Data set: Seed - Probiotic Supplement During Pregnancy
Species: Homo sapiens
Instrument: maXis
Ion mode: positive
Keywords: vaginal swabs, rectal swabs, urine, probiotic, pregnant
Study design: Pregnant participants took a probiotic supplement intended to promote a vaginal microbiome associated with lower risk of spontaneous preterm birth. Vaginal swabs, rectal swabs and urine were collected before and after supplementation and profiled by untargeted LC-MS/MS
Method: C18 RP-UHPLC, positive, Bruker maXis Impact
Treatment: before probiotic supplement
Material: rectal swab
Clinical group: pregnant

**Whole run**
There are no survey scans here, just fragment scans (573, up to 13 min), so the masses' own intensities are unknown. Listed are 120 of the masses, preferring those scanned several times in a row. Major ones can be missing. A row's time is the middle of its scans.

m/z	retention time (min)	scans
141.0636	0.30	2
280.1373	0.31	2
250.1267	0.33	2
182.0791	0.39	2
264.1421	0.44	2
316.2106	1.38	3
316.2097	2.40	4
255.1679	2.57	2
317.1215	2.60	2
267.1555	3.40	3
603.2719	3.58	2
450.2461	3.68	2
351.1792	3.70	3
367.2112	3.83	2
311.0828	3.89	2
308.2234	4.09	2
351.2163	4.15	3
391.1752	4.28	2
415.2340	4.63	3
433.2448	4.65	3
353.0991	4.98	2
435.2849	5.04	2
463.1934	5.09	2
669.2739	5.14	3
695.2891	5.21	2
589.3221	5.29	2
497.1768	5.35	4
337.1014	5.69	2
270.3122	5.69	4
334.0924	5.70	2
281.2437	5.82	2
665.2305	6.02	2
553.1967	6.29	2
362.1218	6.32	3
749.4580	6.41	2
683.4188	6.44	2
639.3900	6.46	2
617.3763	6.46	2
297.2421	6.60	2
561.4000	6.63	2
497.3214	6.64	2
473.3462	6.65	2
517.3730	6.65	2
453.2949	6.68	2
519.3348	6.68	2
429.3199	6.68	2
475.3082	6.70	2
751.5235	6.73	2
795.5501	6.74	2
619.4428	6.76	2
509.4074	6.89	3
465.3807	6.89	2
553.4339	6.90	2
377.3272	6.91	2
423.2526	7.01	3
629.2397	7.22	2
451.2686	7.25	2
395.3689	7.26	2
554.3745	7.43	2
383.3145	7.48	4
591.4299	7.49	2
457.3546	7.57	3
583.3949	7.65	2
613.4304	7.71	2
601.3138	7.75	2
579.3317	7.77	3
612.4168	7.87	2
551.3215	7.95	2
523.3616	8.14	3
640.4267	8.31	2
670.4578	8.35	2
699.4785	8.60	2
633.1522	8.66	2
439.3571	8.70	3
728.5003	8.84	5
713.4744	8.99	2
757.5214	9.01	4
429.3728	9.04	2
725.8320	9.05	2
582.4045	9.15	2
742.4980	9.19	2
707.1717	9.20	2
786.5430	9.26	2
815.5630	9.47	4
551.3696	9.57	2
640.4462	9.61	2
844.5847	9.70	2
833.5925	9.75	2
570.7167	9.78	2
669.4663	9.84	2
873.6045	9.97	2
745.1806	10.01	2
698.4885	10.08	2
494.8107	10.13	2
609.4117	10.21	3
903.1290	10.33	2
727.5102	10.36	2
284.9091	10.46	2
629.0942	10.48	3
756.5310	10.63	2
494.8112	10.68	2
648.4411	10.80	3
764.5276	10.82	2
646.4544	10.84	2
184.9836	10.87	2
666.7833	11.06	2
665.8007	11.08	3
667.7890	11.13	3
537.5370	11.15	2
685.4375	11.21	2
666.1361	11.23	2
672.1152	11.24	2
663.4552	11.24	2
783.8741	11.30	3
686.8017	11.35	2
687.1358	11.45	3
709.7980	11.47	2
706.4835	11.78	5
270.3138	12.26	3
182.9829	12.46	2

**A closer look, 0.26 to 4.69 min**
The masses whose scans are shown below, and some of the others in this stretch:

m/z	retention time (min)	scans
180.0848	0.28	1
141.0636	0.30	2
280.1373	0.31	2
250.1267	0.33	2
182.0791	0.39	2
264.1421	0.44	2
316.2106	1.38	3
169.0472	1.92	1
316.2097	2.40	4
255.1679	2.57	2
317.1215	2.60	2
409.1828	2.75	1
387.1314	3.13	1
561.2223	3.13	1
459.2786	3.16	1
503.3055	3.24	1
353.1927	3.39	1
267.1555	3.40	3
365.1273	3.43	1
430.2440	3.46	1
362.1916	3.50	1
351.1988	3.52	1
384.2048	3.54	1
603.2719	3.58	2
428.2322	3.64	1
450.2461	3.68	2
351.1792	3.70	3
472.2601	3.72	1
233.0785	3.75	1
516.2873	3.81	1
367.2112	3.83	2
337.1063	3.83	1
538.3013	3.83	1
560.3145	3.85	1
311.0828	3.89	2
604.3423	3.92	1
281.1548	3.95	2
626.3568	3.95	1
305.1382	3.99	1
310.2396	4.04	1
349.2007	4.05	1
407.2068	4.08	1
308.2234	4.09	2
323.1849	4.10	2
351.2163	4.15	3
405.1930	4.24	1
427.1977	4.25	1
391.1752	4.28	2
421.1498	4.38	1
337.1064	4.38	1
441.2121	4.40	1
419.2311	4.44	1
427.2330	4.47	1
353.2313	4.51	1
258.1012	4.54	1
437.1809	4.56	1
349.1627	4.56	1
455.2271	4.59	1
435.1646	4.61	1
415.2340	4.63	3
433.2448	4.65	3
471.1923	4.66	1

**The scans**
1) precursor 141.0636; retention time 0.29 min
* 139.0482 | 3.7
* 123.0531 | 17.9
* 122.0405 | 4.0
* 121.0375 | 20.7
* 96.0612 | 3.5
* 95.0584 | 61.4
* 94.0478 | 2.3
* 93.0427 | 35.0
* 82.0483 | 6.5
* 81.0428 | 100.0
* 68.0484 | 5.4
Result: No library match. Candidate ion formulas, none certain: C4H10N2NaO2+, score 0.14. Neutral losses: H2O to 123.0531, CH2O2 to 95.0584, C2H4O2 to 81.0428.

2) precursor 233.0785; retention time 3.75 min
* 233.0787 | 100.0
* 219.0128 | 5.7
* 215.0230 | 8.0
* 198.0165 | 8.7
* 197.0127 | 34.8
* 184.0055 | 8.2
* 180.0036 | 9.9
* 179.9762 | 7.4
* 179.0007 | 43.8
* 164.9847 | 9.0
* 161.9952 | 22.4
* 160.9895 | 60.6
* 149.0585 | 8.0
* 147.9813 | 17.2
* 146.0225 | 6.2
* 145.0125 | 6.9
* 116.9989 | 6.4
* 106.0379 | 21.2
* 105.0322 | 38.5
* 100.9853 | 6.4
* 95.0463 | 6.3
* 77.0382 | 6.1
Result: Composition C11H14NaO4+; not identified further. Some main peaks are unassigned, so the spectrum may be mixed.

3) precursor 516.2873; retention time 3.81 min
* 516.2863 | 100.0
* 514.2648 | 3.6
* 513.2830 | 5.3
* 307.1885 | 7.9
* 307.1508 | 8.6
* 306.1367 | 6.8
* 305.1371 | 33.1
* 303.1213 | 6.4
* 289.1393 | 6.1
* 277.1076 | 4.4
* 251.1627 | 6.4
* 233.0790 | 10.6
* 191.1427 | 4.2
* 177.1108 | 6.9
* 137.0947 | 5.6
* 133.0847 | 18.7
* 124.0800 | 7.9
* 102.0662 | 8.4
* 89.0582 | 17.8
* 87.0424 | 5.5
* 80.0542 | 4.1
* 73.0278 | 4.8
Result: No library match. No confident formula. Small ions: 89.0582 C4H9O2+, 87.0424 C4H7O2+, 73.0278 C3H5O2+. Often a marker: 89.0582 (polyethylene glycol unit); isomers are possible.

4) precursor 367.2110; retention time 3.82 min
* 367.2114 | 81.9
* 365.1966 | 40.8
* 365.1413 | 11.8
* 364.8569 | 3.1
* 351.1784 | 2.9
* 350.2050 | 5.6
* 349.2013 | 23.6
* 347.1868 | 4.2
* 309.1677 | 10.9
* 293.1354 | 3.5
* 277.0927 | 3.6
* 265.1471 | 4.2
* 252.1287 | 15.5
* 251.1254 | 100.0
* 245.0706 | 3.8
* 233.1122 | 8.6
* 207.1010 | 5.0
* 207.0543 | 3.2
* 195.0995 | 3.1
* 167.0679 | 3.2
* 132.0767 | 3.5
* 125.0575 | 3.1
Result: Tentative composition C20H31O6+. Estimated probability 0.64.
Peak assignments:
207.1010: C12H15O3+ loss of C8H16O3
251.1254: C14H19O4+ loss of C6H12O2
309.1677: C17H25O5+ loss of C3H6O
349.2013: C20H29O5+ loss of H2O
367.2114: C20H31O6+ precursor

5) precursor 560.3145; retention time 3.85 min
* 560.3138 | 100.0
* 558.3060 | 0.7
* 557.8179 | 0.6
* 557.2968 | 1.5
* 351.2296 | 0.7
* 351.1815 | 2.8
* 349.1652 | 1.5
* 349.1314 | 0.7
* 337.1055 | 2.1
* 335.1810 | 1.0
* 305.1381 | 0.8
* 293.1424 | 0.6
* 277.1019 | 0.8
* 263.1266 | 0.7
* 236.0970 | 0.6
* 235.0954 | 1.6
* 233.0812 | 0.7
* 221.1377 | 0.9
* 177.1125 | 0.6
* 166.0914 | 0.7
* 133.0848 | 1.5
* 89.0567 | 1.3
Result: Tentative composition C27H46NO11+. This ion alone may not settle the call. Estimated probability 0.67.
Peak assignments:
133.0848: C6H13O3+
177.1125: C8H17O4+
221.1377: C10H21O5+
233.0812: C13H13O4+
235.0954: C13H15O4+
263.1266: C15H19O4+
277.1019: C22H13+
305.1381: C17H21O5+
351.1815: C19H27O6+
351.2296: C24H31O2+
560.3138: C27H46NO11+ precursor

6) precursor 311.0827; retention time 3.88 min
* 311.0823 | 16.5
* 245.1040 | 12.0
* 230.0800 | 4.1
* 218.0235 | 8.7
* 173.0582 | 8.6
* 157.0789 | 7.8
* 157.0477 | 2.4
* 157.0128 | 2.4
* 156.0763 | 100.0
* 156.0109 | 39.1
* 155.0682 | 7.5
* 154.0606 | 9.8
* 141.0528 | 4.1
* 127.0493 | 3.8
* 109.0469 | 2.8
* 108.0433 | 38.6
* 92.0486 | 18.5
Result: [M+H]+ of C12H14N4O4S, probably Sulfadimethoxine, COc1cc(NS(=O)(=O)c2ccc(N)cc2)nc(OC)n1. Estimated probability 0.79. Class: Benzene and substituted derivatives.
Structure candidates for C12H14N4O4S [M+H]+, most likely first:
0.79 Sulfadimethoxine, COc1cc(NS(=O)(=O)c2ccc(N)cc2)nc(OC)n1
0.09 sulphamoprine, COc1cc(OC)nc(NS(=O)(=O)c2ccc(N)cc2)n1
0.05 Sulfadoxine, COc1ncnc(NS(=O)(=O)c2ccc(N)cc2)c1OC
0.07 not listed
Peak assignments:
92.0486: C6H6N+ (*c1ccc(N)cc1)
154.0606: C6H8N3O2+ (*Nc1cc(OC)nc(OC)n1)
156.0109: C6H6NO2S+ (*S(=O)(=O)c1ccc(N)cc1)
156.0763: C6H10N3O2+ (*Nc1cc(OC)nc(OC)n1)
218.0235: C6H8N3O4S+ (*S(=O)(=O)Nc1cc(OC)nc(OC)n1)
245.1040: C12H13N4O2+ loss of H2O2S
311.0823: C12H15N4O4S+ precursor

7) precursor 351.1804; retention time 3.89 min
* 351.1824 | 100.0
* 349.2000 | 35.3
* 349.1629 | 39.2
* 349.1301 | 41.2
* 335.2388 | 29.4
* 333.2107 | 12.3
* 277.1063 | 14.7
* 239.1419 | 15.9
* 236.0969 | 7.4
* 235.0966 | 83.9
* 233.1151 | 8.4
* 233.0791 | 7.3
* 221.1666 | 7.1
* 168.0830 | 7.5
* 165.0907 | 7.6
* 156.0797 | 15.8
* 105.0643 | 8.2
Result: Tentative composition C17H28NaO6+. A better scan would help confirm this.

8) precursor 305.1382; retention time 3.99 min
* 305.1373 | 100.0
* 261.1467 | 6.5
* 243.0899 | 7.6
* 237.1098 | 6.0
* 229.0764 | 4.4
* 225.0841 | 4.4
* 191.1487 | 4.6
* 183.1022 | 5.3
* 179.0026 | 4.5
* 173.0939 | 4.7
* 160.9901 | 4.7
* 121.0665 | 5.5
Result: Tentative composition C15H22NaO5+. A better scan would help confirm this.

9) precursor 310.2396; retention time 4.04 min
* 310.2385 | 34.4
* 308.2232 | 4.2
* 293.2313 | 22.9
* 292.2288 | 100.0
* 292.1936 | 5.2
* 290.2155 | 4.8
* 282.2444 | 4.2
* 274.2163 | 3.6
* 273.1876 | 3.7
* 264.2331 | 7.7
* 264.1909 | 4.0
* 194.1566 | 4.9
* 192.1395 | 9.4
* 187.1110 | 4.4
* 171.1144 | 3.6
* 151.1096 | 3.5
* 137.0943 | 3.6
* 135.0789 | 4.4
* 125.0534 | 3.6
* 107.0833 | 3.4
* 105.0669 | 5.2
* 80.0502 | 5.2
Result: Composition C18H32NO3+; not identified further. A better scan would help confirm this. Estimated probability 0.95.
Peak assignments:
80.0502: C5H6N+
135.0789: C9H11O+ loss of C9H21NO2
192.1395: C12H18NO+ loss of C6H14O2
264.2331: C17H30NO+ loss of CH2O2
282.2444: C17H32NO2+ loss of CO
292.2288: C18H30NO2+ loss of H2O
310.2385: C18H32NO3+ precursor

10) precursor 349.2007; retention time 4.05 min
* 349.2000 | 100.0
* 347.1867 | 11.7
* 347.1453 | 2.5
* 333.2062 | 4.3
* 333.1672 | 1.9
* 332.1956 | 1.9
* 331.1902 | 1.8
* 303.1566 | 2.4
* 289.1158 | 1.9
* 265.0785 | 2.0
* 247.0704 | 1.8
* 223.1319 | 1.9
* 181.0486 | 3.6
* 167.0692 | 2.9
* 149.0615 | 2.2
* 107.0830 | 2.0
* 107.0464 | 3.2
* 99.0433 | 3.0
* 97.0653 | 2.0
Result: Tentative composition C18H30NaO5+. This ion alone may not settle the call. Estimated probability 0.51.
Peak assignments:
97.0653: C6H9O+
107.0464: C5H8NaO+
149.0615: C9H9O2+
303.1566: C16H24NaO4+ loss of C2H6O
331.1902: C18H28NaO4+ loss of H2O
333.1672: C17H26NaO5+ loss of CH4
349.2000: C18H30NaO5+ precursor

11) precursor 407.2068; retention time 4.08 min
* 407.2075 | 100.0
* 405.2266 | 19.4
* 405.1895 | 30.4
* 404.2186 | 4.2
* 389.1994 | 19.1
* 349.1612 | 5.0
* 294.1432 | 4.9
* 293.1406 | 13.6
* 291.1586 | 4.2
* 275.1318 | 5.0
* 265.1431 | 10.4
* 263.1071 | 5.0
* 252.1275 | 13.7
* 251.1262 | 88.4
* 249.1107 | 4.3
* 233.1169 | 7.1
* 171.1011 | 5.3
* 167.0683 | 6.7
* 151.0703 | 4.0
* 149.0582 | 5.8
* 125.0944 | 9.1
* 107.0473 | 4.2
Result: Tentative composition C20H32NaO7+. Estimated probability 0.69.
Peak assignments:
107.0473: C5H8NaO+
125.0944: C6H14NaO+
167.0683: C7H12NaO3+
293.1406: C16H21O5+
407.2075: C20H32NaO7+ precursor

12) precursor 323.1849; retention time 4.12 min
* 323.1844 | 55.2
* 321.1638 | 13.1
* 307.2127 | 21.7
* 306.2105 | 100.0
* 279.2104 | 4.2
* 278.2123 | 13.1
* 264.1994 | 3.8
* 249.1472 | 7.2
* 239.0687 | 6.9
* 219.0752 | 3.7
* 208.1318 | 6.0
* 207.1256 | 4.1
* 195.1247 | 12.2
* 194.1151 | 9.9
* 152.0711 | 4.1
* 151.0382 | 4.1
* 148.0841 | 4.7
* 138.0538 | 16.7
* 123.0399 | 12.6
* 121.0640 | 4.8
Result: Tentative composition C18H27O5+. A better scan would help confirm this. Some main peaks are unassigned, so the spectrum may be mixed.

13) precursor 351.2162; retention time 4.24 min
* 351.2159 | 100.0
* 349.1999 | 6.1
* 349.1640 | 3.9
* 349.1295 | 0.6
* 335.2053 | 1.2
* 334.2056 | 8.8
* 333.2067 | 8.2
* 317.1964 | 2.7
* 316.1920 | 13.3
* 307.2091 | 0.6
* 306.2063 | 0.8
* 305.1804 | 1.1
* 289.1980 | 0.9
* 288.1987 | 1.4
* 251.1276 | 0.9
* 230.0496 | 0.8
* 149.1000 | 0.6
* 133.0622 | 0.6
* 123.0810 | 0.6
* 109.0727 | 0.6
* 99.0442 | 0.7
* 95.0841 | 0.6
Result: Tentative composition C18H32NaO5+.

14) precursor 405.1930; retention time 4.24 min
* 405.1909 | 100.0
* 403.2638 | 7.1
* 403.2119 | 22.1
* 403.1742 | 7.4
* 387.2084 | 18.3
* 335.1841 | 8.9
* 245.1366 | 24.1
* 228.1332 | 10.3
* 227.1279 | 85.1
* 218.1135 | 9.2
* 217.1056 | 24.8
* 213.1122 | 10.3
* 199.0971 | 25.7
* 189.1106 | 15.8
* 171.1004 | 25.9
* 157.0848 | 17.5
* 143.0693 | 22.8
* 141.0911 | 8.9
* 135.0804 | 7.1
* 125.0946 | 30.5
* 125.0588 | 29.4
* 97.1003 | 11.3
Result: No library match. Candidate ion formulas, none certain: C22H29O7+, score 0.30. Small ions: 97.1003 C7H13+.

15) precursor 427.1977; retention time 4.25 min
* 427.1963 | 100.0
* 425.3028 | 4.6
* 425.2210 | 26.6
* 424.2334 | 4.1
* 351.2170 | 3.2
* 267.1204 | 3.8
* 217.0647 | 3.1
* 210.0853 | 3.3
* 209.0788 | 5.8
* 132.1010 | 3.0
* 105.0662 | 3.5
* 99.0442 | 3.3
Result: Tentative composition C21H31O9+. This ion alone may not settle the call.

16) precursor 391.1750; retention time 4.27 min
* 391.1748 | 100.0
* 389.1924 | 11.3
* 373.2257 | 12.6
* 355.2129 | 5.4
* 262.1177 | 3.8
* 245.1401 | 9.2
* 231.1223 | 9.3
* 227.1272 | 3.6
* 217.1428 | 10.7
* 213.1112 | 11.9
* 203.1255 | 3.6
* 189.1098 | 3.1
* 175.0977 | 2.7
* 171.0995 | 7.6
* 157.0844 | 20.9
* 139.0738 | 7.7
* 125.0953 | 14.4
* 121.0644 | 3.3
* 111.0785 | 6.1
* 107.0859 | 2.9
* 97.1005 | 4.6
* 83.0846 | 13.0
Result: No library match. No confident formula. Small ions: 97.1005 C7H13+, 83.0846 C6H11+.

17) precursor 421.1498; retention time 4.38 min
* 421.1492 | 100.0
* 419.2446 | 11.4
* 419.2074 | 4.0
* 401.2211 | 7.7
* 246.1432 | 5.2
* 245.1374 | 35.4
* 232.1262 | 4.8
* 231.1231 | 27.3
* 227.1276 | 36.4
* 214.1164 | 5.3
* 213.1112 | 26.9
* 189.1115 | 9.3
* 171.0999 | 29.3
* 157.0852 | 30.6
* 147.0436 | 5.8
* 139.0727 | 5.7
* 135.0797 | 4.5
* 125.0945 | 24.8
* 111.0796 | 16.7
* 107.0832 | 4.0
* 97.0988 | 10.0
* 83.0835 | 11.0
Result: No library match. Candidate ion formulas, none certain: C21H25O9+, score 0.59. The first would be C21H24O9 as [M+H]+. Under C21H25O9+: assigned product ions: 231.1231 C11H19O5+, 227.1276 C12H19O4+, 213.1112 C11H17O4+, 189.1115 C9H17O4+, 171.0999 C9H15O3+, 157.0852 C8H13O3+, 147.0436 C9H7O2+, 135.0797 C9H11O+, 125.0945 C8H13O+, 111.0796 C7H11O+.

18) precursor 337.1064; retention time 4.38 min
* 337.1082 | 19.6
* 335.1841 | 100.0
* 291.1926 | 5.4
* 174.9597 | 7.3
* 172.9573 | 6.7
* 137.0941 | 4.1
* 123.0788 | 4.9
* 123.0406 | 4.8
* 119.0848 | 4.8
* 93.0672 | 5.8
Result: Composition C18H18NaO5+; not identified further. This ion alone may not settle the call. Some main peaks are unassigned, so the spectrum may be mixed.

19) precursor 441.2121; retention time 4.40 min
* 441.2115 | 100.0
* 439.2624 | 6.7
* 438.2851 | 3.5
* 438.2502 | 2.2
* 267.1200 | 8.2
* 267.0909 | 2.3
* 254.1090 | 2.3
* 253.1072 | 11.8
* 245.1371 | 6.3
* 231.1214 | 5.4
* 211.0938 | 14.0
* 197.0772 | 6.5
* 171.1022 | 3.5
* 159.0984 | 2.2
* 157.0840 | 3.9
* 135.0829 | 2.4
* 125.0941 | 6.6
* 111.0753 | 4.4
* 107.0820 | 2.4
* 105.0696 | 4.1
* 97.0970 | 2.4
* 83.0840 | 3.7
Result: Tentative composition C20H34NaO9+.
Peak assignments:
83.0840: C6H11+
105.0696: C8H9+
125.0941: C6H14NaO+
157.0840: C6H14NaO3+
171.1022: C9H15O3+
197.0772: C8H14NaO4+
211.0938: C9H16NaO4+
441.2115: C20H34NaO9+ precursor

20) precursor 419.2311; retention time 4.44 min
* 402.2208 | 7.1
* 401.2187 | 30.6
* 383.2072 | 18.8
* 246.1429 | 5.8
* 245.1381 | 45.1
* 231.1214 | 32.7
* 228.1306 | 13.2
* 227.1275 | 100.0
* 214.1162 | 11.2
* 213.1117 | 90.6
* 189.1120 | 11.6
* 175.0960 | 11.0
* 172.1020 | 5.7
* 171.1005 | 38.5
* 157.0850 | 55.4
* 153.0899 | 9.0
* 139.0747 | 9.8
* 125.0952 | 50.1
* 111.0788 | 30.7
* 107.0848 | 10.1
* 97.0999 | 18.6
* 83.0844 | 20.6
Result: Tentative composition C20H35O9+.
Peak assignments:
83.0844: C6H11+
97.0999: C7H13+
107.0848: C8H11+
111.0788: C7H11O+
125.0952: C8H13O+
139.0747: C8H11O2+
153.0899: C9H13O2+
157.0850: C8H13O3+
171.1005: C9H15O3+
175.0960: C8H15O4+
189.1120: C9H17O4+
213.1117: C11H17O4+
227.1275: C12H19O4+ loss of C8H16O5
231.1214: C11H19O5+ loss of C9H16O4
245.1381: C12H21O5+ loss of C8H14O4
383.2072: C20H31O7+ loss of 2 H2O
401.2187: C20H33O8+ loss of H2O

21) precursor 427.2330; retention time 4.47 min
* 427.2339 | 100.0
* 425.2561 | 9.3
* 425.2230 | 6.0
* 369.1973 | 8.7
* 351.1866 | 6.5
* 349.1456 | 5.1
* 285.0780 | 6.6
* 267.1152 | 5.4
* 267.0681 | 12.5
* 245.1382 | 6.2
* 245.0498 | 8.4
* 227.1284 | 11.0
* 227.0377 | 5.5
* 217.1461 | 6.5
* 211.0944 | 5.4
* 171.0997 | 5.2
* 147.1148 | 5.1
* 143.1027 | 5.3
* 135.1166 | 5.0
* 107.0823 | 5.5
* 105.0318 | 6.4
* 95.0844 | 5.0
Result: Tentative composition C20H36NaO8+. A better scan would help confirm this.

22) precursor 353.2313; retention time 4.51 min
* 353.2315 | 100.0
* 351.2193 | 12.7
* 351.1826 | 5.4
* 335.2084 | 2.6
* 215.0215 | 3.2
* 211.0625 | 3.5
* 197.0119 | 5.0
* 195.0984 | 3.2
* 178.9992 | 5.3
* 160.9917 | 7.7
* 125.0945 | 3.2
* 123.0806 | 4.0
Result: Tentative composition C18H34NaO5+. A better scan would help confirm this.

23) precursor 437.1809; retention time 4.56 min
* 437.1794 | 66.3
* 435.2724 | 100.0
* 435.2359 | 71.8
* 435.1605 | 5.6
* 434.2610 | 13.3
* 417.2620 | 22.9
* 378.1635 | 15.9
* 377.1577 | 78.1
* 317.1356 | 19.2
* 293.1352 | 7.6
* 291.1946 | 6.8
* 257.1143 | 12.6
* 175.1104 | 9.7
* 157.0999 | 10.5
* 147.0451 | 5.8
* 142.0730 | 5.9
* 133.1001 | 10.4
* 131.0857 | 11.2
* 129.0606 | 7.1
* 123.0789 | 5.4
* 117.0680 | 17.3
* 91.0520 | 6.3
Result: Likely formula C20H30O9 ([M+Na]+, ion C20H30NaO9+).

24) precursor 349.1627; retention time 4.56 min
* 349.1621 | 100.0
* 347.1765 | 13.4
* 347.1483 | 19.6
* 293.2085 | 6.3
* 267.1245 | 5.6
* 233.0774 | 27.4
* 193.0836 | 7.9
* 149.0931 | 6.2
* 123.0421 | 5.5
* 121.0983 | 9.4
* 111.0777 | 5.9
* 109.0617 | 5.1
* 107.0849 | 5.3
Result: Tentative composition C17H26NaO6+. Estimated probability 0.60.
Peak assignments:
109.0617: C5H10NaO+
111.0777: C5H12NaO+
123.0421: C5H8NaO2+
149.0931: C8H14NaO+
193.0836: C9H14NaO3+ loss of C8H12O3
233.0774: C11H14NaO4+ loss of C6H12O2
267.1245: C14H19O5+ loss of C3H7NaO
349.1621: C17H26NaO6+ precursor

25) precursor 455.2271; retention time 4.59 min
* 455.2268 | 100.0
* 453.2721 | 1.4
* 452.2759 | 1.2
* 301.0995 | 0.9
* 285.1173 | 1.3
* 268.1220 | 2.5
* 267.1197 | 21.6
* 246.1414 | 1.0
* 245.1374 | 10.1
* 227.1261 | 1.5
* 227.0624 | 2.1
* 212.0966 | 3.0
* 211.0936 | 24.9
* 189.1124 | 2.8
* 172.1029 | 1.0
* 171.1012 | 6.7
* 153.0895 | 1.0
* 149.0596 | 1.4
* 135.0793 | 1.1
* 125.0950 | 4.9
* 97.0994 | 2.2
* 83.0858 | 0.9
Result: Tentative composition C21H36NaO9+.
Peak assignments:
97.0994: C7H13+
149.0596: C9H9O2+
189.1124: C9H17O4+
211.0936: C9H16NaO4+
267.1197: C12H20NaO5+ loss of C9H16O4
285.1173: C10H21O9+ loss of C11H15Na
455.2268: C21H36NaO9+ precursor

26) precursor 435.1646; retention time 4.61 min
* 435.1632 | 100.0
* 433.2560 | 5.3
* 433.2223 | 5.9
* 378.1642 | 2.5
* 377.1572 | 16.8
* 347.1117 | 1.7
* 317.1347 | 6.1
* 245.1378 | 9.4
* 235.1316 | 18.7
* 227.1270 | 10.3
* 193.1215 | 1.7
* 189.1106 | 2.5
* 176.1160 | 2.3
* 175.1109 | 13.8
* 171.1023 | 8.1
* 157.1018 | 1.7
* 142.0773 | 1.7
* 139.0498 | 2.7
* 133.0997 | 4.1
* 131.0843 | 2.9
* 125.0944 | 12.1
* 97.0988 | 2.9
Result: Tentative composition C20H28NaO9+. A better scan would help confirm this. Estimated probability 0.66.
Peak assignments:
125.0944: C6H14NaO+
157.1018: C12H13+
171.1023: C9H15O3+
189.1106: C9H17O4+
317.1347: C16H22NaO5+ loss of C4H6O4
435.1632: C20H28NaO9+ precursor

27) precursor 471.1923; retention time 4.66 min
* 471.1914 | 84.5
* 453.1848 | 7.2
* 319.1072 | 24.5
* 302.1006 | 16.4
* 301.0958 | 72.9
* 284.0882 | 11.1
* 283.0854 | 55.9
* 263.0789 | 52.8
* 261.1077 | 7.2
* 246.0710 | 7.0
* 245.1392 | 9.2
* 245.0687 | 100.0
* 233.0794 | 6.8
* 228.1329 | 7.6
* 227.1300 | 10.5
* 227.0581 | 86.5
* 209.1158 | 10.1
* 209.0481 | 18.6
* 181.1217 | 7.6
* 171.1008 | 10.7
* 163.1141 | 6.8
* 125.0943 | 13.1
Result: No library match. Candidate ion formulas, none certain: C20H31N4O7S+, score 0.11.

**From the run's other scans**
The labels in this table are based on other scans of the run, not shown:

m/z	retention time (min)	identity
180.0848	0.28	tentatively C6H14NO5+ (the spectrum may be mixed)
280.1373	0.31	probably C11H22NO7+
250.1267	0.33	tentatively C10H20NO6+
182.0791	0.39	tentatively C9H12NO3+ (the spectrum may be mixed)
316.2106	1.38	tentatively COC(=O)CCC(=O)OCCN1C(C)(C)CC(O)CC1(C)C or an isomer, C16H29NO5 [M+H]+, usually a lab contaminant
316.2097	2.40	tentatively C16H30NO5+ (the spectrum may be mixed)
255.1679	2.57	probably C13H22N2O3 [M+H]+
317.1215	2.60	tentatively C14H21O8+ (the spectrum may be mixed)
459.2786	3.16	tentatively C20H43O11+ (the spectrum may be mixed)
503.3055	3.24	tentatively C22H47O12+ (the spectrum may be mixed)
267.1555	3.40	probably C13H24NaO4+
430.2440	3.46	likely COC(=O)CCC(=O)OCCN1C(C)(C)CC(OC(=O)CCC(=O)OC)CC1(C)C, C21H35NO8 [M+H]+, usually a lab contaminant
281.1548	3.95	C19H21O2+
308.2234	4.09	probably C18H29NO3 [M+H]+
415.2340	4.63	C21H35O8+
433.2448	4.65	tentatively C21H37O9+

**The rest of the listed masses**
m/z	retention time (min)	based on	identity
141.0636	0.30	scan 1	unknown
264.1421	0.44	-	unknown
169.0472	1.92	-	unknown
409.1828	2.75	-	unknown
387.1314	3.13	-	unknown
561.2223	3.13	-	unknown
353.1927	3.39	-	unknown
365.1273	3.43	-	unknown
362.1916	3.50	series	likely an ethoxylated polymer, in a series with steps of C2H4O
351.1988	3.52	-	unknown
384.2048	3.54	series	likely an ethoxylated polymer, in a series with steps of C2H4O
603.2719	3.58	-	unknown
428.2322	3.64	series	likely an ethoxylated polymer, in a series with steps of C2H4O
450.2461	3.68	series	likely an ethoxylated polymer, in a series with steps of C2H4O
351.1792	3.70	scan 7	tentatively C17H28NaO6+
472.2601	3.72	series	likely an ethoxylated polymer, in a series with steps of C2H4O
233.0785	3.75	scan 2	probably C11H14NaO4+ (the spectrum may be mixed)
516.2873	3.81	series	likely an ethoxylated polymer, in a series with steps of C2H4O
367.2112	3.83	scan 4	tentatively C20H31O6+
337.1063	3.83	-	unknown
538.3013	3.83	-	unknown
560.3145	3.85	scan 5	tentatively C27H46NO11+, in a PEG-type series, so probably a contaminant
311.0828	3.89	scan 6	likely Sulfadimethoxine, C12H14N4O4S [M+H]+, often an added standard
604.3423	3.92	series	likely an ethoxylated polymer, in a series with steps of C2H4O
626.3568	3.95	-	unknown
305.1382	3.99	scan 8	tentatively C15H22NaO5+
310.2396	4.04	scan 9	probably C18H32NO3+
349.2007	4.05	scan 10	tentatively C18H30NaO5+
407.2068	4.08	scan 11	tentatively C20H32NaO7+
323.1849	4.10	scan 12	tentatively C18H27O5+ (the spectrum may be mixed)
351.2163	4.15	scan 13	tentatively C18H32NaO5+
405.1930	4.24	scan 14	unknown
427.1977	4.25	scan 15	tentatively C21H31O9+
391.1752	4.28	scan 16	unknown
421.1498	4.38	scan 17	unknown
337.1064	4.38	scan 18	probably C18H18NaO5+ (the spectrum may be mixed)
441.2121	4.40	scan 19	tentatively C20H34NaO9+
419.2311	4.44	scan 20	tentatively C20H35O9+
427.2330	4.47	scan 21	tentatively C20H36NaO8+
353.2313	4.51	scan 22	tentatively C18H34NaO5+
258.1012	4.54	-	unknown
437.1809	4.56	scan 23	probably C20H30O9 [M+Na]+
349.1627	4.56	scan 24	tentatively C17H26NaO6+
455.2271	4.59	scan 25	tentatively C21H36NaO9+
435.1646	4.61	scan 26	tentatively C20H28NaO9+
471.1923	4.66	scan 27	unknown